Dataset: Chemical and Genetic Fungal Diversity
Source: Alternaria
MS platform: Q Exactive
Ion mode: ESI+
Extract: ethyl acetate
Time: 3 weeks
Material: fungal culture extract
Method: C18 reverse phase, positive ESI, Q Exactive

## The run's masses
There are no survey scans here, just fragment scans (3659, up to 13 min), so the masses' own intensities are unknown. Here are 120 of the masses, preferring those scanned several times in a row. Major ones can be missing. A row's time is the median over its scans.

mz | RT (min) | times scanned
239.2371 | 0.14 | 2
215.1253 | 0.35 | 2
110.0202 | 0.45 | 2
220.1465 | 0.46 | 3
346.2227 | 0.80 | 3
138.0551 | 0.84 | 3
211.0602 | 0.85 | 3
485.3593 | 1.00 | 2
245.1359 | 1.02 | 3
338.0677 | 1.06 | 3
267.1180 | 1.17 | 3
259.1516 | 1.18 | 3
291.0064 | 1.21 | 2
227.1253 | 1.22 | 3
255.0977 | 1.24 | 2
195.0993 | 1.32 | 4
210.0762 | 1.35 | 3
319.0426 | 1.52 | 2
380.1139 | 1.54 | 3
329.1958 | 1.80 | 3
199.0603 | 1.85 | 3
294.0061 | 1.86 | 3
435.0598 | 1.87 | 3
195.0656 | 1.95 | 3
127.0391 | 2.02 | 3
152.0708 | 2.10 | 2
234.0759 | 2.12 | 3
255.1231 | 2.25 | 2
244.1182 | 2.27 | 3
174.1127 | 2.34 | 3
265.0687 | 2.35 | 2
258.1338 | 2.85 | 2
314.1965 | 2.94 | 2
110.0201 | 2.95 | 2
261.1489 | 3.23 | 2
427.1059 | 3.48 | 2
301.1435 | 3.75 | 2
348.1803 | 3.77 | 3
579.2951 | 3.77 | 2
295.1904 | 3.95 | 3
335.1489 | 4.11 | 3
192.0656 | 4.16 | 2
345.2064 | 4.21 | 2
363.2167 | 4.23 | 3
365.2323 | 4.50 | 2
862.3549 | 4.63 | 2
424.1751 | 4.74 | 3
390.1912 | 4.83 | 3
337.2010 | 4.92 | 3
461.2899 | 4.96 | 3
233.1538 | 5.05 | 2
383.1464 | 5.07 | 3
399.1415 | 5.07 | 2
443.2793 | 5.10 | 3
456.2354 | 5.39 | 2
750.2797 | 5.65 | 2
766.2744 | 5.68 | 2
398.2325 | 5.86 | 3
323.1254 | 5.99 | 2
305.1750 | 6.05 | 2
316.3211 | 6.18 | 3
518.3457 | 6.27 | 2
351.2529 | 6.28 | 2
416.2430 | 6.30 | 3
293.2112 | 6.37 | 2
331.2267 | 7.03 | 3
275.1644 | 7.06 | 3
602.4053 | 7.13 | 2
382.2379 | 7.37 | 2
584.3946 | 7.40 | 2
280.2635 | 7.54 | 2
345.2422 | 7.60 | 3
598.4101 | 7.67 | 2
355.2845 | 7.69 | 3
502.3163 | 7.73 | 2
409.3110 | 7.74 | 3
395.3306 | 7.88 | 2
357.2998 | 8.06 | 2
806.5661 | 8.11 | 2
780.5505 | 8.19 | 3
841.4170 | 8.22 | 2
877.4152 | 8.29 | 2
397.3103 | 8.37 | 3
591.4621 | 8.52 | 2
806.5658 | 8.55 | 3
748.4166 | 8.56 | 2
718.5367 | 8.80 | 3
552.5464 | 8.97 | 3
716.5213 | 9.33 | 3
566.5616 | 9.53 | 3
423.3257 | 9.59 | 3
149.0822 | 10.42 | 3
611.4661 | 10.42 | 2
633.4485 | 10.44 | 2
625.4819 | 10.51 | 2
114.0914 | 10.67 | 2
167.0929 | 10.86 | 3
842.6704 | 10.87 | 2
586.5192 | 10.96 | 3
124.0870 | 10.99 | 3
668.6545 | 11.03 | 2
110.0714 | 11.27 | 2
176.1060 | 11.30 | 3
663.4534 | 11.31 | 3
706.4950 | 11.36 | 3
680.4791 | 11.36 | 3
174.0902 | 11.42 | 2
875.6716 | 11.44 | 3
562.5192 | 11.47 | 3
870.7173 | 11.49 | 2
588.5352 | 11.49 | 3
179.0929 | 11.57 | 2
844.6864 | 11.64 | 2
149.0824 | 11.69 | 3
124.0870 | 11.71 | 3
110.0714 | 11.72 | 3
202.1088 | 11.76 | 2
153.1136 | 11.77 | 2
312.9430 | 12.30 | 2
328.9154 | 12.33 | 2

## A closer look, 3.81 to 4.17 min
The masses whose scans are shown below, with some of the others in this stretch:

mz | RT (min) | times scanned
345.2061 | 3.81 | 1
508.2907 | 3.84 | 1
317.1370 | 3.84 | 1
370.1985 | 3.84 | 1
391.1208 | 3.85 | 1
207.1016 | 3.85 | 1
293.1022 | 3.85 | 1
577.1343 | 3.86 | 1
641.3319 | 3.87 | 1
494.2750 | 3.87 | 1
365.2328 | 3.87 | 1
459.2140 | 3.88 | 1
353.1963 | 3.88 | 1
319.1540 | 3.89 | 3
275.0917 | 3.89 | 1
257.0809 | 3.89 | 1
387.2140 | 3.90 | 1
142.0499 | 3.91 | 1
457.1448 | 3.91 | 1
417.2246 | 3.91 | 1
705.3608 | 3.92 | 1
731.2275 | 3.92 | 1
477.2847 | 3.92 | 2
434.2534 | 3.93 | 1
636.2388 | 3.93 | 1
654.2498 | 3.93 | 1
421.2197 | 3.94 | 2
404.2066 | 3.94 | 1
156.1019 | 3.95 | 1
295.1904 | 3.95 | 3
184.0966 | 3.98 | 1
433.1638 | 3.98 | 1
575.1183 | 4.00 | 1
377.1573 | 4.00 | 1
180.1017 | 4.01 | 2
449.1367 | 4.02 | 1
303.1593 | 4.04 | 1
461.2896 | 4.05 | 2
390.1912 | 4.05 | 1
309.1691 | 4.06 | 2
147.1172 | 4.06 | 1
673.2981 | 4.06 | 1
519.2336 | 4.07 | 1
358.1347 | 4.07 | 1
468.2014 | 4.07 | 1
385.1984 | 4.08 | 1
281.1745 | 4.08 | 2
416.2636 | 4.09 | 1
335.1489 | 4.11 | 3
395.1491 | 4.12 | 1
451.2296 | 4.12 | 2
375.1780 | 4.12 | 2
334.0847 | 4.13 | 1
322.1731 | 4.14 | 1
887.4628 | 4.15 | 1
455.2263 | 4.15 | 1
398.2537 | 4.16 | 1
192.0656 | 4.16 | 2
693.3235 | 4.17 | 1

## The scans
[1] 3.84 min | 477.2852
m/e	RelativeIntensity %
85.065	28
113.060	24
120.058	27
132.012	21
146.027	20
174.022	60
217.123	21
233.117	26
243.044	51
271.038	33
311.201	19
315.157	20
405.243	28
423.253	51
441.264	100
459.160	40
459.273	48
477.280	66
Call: Composition C27H41O7+; not identified further. Confidence 1.00.
Fragment ions:
85.065 C5H9O+
113.060 C6H9O2+
120.058 C8H8O+•
217.123 C14H17O2+
233.117 C14H17O3+
311.201 C21H27O2+
405.243 C27H33O3+
423.253 C27H35O4+
441.264 C27H37O5+
459.273 C27H39O6+
477.280 precursor

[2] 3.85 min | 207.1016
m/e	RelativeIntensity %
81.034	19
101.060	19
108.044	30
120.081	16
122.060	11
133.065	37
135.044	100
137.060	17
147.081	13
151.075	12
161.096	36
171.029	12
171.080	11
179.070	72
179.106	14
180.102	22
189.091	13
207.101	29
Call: The ion is best explained as C12H15O3+.
Fragment ions:
81.034 C5H5O+
101.060 C5H9O2+
133.065 C9H9O+
135.044 C8H7O2+
137.060 C8H9O2+
147.081 C10H11O+
151.075 C9H11O2+
161.096 C11H13O+
171.080 C12H11O+
179.070 C10H11O3+
179.106 C11H15O2+
189.091 C12H13O2+
207.101 precursor

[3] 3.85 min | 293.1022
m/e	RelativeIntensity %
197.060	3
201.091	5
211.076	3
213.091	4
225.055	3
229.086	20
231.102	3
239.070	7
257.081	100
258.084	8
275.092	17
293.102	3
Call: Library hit: Altenuene; C15H16O6; [M+H]+; COc1cc(O)c2c(c1)C1=CC(O)C(O)CC1(C)OC2=O.
Fragment ions:
197.060 C13H9O2+
201.091 C13H13O2+
211.076 C14H11O2+
213.091 C14H13O2+
225.055 C14H9O3+
229.086 C14H13O3+
231.102 C14H15O3+
239.070 C15H11O3+
257.081 C15H13O4+
275.092 C15H15O5+
293.102 precursor

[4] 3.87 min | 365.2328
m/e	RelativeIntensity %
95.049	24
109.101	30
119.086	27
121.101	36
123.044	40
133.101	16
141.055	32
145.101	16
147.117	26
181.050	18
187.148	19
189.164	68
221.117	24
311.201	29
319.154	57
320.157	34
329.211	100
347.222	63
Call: Composition C21H33O5+; not identified further. Confidence 1.00.
Fragment ions:
95.049 C6H7O+
109.101 C8H13+
119.086 C9H11+
121.101 C9H13+
123.044 C7H7O2+
133.101 C10H13+
141.055 C7H9O3+
145.101 C11H13+
147.117 C11H15+
181.050 C9H9O4+
187.148 C14H19+
189.164 C14H21+
221.117 C13H17O3+
311.201 C21H27O2+
329.211 C21H29O3+
347.222 C21H31O4+

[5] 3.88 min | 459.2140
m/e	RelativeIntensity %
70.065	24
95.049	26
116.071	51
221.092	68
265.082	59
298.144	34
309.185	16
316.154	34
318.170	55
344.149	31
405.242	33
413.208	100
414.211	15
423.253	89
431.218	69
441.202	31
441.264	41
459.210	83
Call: Composition C24H31N2O7+; not identified further. Confidence 0.95. Class: Carboxylic acids and derivatives.
Fragment ions:
70.065 C4H8N+
95.049 C6H7O+
116.071 C5H10NO2+
221.092 C11H13N2O3+
265.082 C12H13N2O5+
298.144 C18H20NO3+
309.185 C21H25O2+
316.154 C18H22NO4+
318.170 C18H24NO4+
344.149 C19H22NO5+
413.208 C23H29N2O5+
431.218 C23H31N2O6+
441.202 C24H29N2O6+
459.210 precursor

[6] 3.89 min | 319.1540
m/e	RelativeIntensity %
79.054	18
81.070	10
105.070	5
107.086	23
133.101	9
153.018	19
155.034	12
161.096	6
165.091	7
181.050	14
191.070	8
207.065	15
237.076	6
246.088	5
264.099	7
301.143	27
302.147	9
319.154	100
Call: Composition C18H23O5+; not identified further. Confidence 1.00.
Fragment ions:
79.054 C6H7+
81.070 C6H9+
105.070 C8H9+
107.086 C8H11+
133.101 C10H13+
153.018 C7H5O4+
155.034 C7H7O4+
161.096 C11H13O+
165.091 C10H13O2+
181.050 C9H9O4+
191.070 C11H11O3+
207.065 C11H11O4+
237.076 C12H13O5+
246.088 C14H14O4+•
264.099 C14H16O5+•
301.143 C18H21O4+
319.154 precursor

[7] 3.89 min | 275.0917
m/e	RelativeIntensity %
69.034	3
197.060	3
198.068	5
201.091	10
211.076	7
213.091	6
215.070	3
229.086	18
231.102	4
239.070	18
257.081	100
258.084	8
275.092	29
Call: Composition C15H15O5+; not identified further. Confidence 1.00.
Fragment ions:
201.091 C13H13O2+
211.076 C14H11O2+
213.091 C14H13O2+
229.086 C14H13O3+
231.102 C14H15O3+
239.070 C15H11O3+
257.081 C15H13O4+
275.092 precursor

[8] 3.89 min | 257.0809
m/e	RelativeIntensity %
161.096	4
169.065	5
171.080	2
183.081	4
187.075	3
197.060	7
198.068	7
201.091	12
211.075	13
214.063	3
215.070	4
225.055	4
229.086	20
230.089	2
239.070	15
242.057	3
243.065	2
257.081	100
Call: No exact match. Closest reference: Altenuene, COc1cc(O)c2c(c1)C1=CC(O)C(O)CC1(C)OC2=O ([M+H-H2O]+ 275.0914), shifted by -18.0106 (-H2O). That gives C15H13O4+. The scaffold is a hypothesis.
Fragment ions:
169.065 C12H9O+
171.080 C12H11O+
183.081 C13H11O+
187.075 C12H11O2+
197.060 C13H9O2+
198.068 C13H10O2+•
201.091 C13H13O2+
211.075 C14H11O2+
214.063 C13H10O3+•
215.070 C13H11O3+
225.055 C14H9O3+
229.086 C14H13O3+
239.070 C15H11O3+
242.057 C14H10O4+•
257.081 precursor

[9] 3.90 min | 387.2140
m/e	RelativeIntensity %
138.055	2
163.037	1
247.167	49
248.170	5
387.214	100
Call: C21H32NaO5+; most likely C21H32O5 as [M+Na]+. No structure assigned. Confidence 0.98.
Ranked candidates for C21H32O5 [M+Na]+:
Talarolutin B, CC1CC(=O)C2=C(O1)OC1(C)CCC3C(C)(C)C(O)CC(O)C3(C)C1C2 (22%)
Tricycloalternarene 6a, CC(CCC(O)C(C)(C)O)C1=CCC2(C)OC3=C(CC12)C(=O)CCC3O (11%)
Tricycloalternarene E, CC(CO)CCCC(C)C1=CCC2(C)OC3=C(CC12O)C(=O)C(O)CC3 (11%)
Tricycloalternarene 6b, CC(CCC(O)C(C)(C)O)C1=CCC2(C)OC3=C(CC12)C(=O)C(O)CC3 (8%)
other (48%)
Fragment ions:
247.167 C14H24NaO2+
387.214 precursor

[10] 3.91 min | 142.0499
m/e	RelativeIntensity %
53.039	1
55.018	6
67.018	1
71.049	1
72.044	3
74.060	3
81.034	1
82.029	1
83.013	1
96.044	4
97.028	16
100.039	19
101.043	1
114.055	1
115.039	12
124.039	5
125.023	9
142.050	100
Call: C6H8NO3+; most likely C6H7NO3 as [M+H]+. No structure assigned. Confidence 0.86.
Ranked candidates for C6H7NO3 [M+H]+:
azepane-2,4,5-trione, O=C1CC(=O)C(=O)CCN1 (6%)
4-acetyl-3-hydroxy-1,2-dihydropyrrol-5-one, CC(=O)C1=C(O)CNC1=O (4%)
4-hydroxy-6-oxo-2,3-dihydro-1H-pyridine-5-carbaldehyde, O=CC1=C(O)CCNC1=O (3%)
3-acetyl-4-hydroxy-1,2-dihydropyrrol-5-one, CC(=O)C1=C(O)C(=O)NC1 (3%)
other (84%)
Fragment ions:
53.039 C4H5+
55.018 C3H3O+
71.049 C4H7O+
72.044 C3H6NO+
81.034 C5H5O+
83.013 C4H3O2+
96.044 C5H6NO+
97.028 C5H5O2+
100.039 C4H6NO2+
114.055 C5H8NO2+
115.039 C5H7O3+
124.039 C6H6NO2+
125.023 C6H5O3+
142.050 precursor

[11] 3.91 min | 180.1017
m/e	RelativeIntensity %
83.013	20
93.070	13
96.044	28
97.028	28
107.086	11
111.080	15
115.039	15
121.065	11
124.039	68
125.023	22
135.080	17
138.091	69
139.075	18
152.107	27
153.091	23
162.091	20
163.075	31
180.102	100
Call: Best ion formula, uncertain: C10H14NO2+. Confidence 0.87.
Fragment ions:
83.013 C4H3O2+
93.070 C7H9+
96.044 C5H6NO+
97.028 C5H5O2+
107.086 C8H11+
111.080 C7H11O+
121.065 C8H9O+
124.039 C6H6NO2+
135.080 C9H11O+
138.091 C8H12NO+
139.075 C8H11O2+
152.107 C9H14NO+
153.091 C9H13O2+
162.091 C10H12NO+
163.075 C10H11O2+
180.102 precursor

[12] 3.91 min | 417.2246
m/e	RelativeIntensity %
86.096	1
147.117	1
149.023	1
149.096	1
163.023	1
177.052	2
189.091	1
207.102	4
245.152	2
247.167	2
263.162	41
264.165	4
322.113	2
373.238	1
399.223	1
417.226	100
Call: C22H34NaO6+; most likely C22H34O6 as [M+Na]+. No structure assigned. Confidence 0.93.
Ranked candidates for C22H34O6 [M+Na]+:
Guignardone W, COC1CC(O)C2=C(CC3C(C(C)=CCC(O)C(C)(C)O)CCC3(C)O2)C1=O (15%)
other (85%)
Fragment ions:
177.052 C8H10NaO3+
207.102 C12H15O3+
247.167 C14H24NaO2+
263.162 C14H24NaO3+
417.226 precursor

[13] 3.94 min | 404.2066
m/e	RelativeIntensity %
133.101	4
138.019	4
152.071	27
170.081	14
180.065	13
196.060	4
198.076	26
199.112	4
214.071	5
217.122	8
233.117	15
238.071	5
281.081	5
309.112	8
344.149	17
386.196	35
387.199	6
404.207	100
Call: C22H30NO6+; most likely C22H29NO6 as [M+H]+. No structure assigned. Confidence 0.95.
Fragment ions:
133.101 C10H13+
138.019 C6H4NO3+
152.071 C8H10NO2+
170.081 C8H12NO3+
180.065 C9H10NO3+
196.060 C9H10NO4+
198.076 C9H12NO4+
199.112 C14H15O+
214.071 C9H12NO5+
217.122 C14H17O2+
233.117 C14H17O3+
238.071 C11H12NO5+
309.112 C19H17O4+
344.149 C19H22NO5+
386.196 C22H28NO5+
404.207 precursor

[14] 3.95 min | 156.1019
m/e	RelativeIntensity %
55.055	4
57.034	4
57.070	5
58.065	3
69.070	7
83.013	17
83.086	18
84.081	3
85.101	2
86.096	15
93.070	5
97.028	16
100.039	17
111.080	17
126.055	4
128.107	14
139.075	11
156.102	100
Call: Composition C8H14NO2+; not identified further. Confidence 0.99.
Fragment ions:
55.055 C4H7+
57.034 C3H5O+
57.070 C4H9+
58.065 C3H8N+
69.070 C5H9+
83.013 C4H3O2+
83.086 C6H11+
84.081 C5H10N+
85.101 C6H13+
86.096 C5H12N+
93.070 C7H9+
97.028 C5H5O2+
100.039 C4H6NO2+
111.080 C7H11O+
126.055 C6H8NO2+
128.107 C7H14NO+
139.075 C8H11O2+
156.102 precursor

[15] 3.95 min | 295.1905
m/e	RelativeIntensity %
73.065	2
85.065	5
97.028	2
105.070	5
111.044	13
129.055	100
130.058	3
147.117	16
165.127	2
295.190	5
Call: C17H27O4+; most likely C17H26O4 as [M+H]+. No structure assigned. Confidence 0.85.
Fragment ions:
85.065 C5H9O+
105.070 C8H9+
111.044 C6H7O2+
129.055 C6H9O3+
147.117 C11H15+
295.190 precursor

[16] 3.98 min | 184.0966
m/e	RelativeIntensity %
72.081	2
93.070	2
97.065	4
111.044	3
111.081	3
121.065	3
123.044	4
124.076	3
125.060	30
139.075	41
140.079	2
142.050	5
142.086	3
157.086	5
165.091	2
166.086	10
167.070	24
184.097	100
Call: C9H14NO3+; most likely C9H13NO3 as [M+H]+. No structure assigned. Confidence 0.92.
Ranked candidates for C9H13NO3 [M+H]+:
3-Aipta, CC(=O)C1=C(O)C(C(C)C)NC1=O (15%)
other (85%)
Fragment ions:
72.081 C4H10N+
93.070 C7H9+
97.065 C6H9O+
111.044 C6H7O2+
111.081 C7H11O+
121.065 C8H9O+
123.044 C7H7O2+
124.076 C7H10NO+
125.060 C7H9O2+
139.075 C8H11O2+
142.050 C6H8NO3+
142.086 C7H12NO2+
157.086 C8H13O3+
166.086 C9H12NO2+
167.070 C9H11O3+
184.097 precursor

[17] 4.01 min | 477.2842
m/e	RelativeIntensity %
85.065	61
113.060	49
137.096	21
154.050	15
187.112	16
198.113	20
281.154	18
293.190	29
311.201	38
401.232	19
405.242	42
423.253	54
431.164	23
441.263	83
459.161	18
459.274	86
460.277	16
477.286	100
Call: Composition C27H41O7+; not identified further. Confidence 1.00.
Fragment ions:
85.065 C5H9O+
113.060 C6H9O2+
137.096 C9H13O+
187.112 C13H15O+
311.201 C21H27O2+
401.232 C24H33O5+
405.242 C27H33O3+
423.253 C27H35O4+
441.263 C27H37O5+
459.274 C27H39O6+
477.286 precursor

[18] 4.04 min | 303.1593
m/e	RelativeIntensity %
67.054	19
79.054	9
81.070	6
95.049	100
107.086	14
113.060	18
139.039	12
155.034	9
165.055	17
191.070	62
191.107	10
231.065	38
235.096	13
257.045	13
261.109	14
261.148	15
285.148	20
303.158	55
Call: Composition C18H23O4+; not identified further. Confidence 1.00.
Fragment ions:
67.054 C5H7+
79.054 C6H7+
81.070 C6H9+
95.049 C6H7O+
107.086 C8H11+
113.060 C6H9O2+
139.039 C7H7O3+
155.034 C7H7O4+
165.055 C9H9O3+
191.070 C11H11O3+
191.107 C12H15O2+
231.065 C13H11O4+
235.096 C13H15O4+
261.148 C16H21O3+
285.148 C18H21O3+
303.158 precursor

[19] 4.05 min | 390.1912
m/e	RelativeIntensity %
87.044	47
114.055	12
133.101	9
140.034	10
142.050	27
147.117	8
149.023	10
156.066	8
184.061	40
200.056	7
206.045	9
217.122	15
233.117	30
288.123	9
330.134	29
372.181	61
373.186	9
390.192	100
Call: C21H28NO6+; most likely C21H27NO6 as [M+H]+. No structure assigned. Confidence 0.97.
Fragment ions:
87.044 C4H7O2+
114.055 C5H8NO2+
133.101 C10H13+
140.034 C6H6NO3+
142.050 C6H8NO3+
147.117 C11H15+
149.023 C8H5O3+
156.066 C7H10NO3+
184.061 C8H10NO4+
200.056 C8H10NO5+
206.045 C10H8NO4+
217.122 C14H17O2+
233.117 C14H17O3+
288.123 C16H18NO4+
330.134 C18H20NO5+
372.181 C21H26NO5+
390.192 precursor

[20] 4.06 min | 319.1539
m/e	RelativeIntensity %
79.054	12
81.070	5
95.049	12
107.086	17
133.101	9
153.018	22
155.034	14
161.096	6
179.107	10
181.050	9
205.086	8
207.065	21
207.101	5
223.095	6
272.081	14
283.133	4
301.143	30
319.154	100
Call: Composition C18H23O5+; not identified further. Confidence 1.00.
Fragment ions:
79.054 C6H7+
81.070 C6H9+
95.049 C6H7O+
107.086 C8H11+
133.101 C10H13+
153.018 C7H5O4+
155.034 C7H7O4+
161.096 C11H13O+
179.107 C11H15O2+
181.050 C9H9O4+
205.086 C12H13O3+
207.065 C11H11O4+
207.101 C12H15O3+
283.133 C18H19O3+
301.143 C18H21O4+
319.154 precursor

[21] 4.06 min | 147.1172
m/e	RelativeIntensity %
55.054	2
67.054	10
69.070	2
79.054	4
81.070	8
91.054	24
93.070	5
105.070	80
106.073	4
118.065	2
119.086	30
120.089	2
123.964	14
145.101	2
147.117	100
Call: Composition C11H15+; not identified further. Confidence 1.00.
Fragment ions:
67.054 C5H7+
79.054 C6H7+
81.070 C6H9+
91.054 C7H7+
93.070 C7H9+
105.070 C8H9+
119.086 C9H11+
147.117 precursor

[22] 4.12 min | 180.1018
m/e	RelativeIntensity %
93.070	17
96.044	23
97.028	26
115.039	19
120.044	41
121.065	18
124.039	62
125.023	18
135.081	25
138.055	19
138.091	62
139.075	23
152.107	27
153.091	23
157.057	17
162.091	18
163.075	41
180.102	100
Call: Best ion formula, uncertain: C10H14NO2+. Confidence 0.87.
Fragment ions:
93.070 C7H9+
96.044 C5H6NO+
97.028 C5H5O2+
120.044 C7H6NO+
121.065 C8H9O+
124.039 C6H6NO2+
135.081 C9H11O+
138.055 C7H8NO2+
138.091 C8H12NO+
139.075 C8H11O2+
152.107 C9H14NO+
153.091 C9H13O2+
162.091 C10H12NO+
163.075 C10H11O2+
180.102 precursor

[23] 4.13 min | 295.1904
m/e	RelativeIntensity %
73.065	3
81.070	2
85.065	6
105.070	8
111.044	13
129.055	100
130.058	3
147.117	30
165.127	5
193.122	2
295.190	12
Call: C17H27O4+; most likely C17H26O4 as [M+H]+. No structure assigned. Confidence 0.85.
Fragment ions:
85.065 C5H9O+
105.070 C8H9+
111.044 C6H7O2+
129.055 C6H9O3+
147.117 C11H15+
165.127 C11H17O+
295.190 precursor

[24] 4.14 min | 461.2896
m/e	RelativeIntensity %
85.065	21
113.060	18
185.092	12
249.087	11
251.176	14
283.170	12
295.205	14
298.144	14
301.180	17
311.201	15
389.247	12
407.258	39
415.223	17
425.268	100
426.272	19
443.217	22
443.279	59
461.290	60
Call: C27H41O6+; most likely C27H40O6 as [M+H]+. No structure assigned. Confidence 0.81. Class: Steroids and steroid derivatives.
Ranked candidates for C27H40O6 [M+H]+:
Lucidenic acid N, CC(CCC(=O)O)C1CC(=O)C2(C)C3=C(C(=O)CC12C)C1(C)CCC(O)C(C)(C)C1CC3O (32%)
other (68%)
Fragment ions:
85.065 C5H9O+
113.060 C6H9O2+
283.170 C19H23O2+
295.205 C21H27O+
301.180 C19H25O3+
311.201 C21H27O2+
389.247 C27H33O2+
407.258 C27H35O3+
425.268 C27H37O4+
443.279 C27H39O5+
461.290 precursor

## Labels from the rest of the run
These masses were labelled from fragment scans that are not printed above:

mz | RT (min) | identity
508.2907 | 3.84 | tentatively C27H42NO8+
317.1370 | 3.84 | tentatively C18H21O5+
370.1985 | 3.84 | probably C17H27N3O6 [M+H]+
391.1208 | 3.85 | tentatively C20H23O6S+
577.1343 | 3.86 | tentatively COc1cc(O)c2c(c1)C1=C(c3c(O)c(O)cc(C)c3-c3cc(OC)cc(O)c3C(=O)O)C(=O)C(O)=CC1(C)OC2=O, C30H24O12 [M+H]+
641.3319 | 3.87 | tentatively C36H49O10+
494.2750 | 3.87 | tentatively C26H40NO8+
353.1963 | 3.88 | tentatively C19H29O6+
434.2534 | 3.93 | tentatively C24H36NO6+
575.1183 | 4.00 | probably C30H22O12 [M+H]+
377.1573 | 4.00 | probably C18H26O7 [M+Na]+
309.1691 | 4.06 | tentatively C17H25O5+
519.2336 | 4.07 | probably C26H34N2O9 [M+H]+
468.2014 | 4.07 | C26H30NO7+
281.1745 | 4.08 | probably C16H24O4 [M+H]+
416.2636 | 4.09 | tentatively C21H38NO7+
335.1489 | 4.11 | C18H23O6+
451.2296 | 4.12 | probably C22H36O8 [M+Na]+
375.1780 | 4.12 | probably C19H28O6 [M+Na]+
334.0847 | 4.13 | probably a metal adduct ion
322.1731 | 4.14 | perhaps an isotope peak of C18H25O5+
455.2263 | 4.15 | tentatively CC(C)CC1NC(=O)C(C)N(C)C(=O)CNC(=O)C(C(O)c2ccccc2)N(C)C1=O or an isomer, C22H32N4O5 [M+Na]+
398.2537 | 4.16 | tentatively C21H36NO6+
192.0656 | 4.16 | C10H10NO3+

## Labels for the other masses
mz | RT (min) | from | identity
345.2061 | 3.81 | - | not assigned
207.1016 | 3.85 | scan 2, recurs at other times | C12H15O3+ (perhaps background, or a peak's tail)
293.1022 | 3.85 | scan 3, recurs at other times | putatively Altenuene, C15H16O6 [M+H]+ (perhaps background, or a peak's tail)
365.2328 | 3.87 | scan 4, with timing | probably [M+H]+ of the molecule that gives 387.2140 (C21H32O5)
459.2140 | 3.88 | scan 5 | C24H31N2O7+
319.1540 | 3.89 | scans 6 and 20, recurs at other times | C18H23O5+ (perhaps background, or a peak's tail)
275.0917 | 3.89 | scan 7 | C15H15O5+
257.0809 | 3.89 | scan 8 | C15H13O4+
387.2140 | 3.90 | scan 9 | probably C21H32O5 [M+Na]+
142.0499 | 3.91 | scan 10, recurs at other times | probably C6H7NO3 [M+H]+ (perhaps background, or a peak's tail)
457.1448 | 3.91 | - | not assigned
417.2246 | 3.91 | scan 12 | probably C22H34O6 [M+Na]+
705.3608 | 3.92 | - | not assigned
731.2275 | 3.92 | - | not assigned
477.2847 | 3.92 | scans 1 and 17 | C27H41O7+
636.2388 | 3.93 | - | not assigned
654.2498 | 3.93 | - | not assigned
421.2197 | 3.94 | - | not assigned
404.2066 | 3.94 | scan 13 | probably C22H29NO6 [M+H]+
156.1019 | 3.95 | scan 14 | C8H14NO2+
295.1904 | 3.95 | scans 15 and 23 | probably C17H26O4 [M+H]+
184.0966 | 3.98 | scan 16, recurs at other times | probably C9H13NO3 [M+H]+ (perhaps background, or a peak's tail)
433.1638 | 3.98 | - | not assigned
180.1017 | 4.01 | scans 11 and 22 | tentatively C10H14NO2+
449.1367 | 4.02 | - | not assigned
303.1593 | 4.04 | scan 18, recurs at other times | C18H23O4+ (perhaps background, or a peak's tail)
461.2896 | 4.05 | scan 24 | probably C27H40O6 [M+H]+
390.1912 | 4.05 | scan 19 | probably C21H27NO6 [M+H]+
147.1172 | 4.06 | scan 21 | C11H15+
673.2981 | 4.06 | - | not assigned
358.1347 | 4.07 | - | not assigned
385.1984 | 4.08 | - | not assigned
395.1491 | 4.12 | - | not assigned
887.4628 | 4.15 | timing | probably [2M+Na]+ of the molecule that gives 455.2263 (C22H32N4O5)
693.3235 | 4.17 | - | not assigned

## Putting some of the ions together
- At 3.90 min, 2 masses probably come from one molecule, C21H32O5: 387.2140 [M+Na]+ and 365.2328 [M+H]+.
- At 4.15 min, 2 masses probably come from one molecule, tentatively CC(C)CC1NC(=O)C(C)N(C)C(=O)CNC(=O)C(C(O)c2ccccc2)N(C)C1=O or an isomer (C22H32N4O5): 455.2263 [M+Na]+ and 887.4628 [2M+Na]+.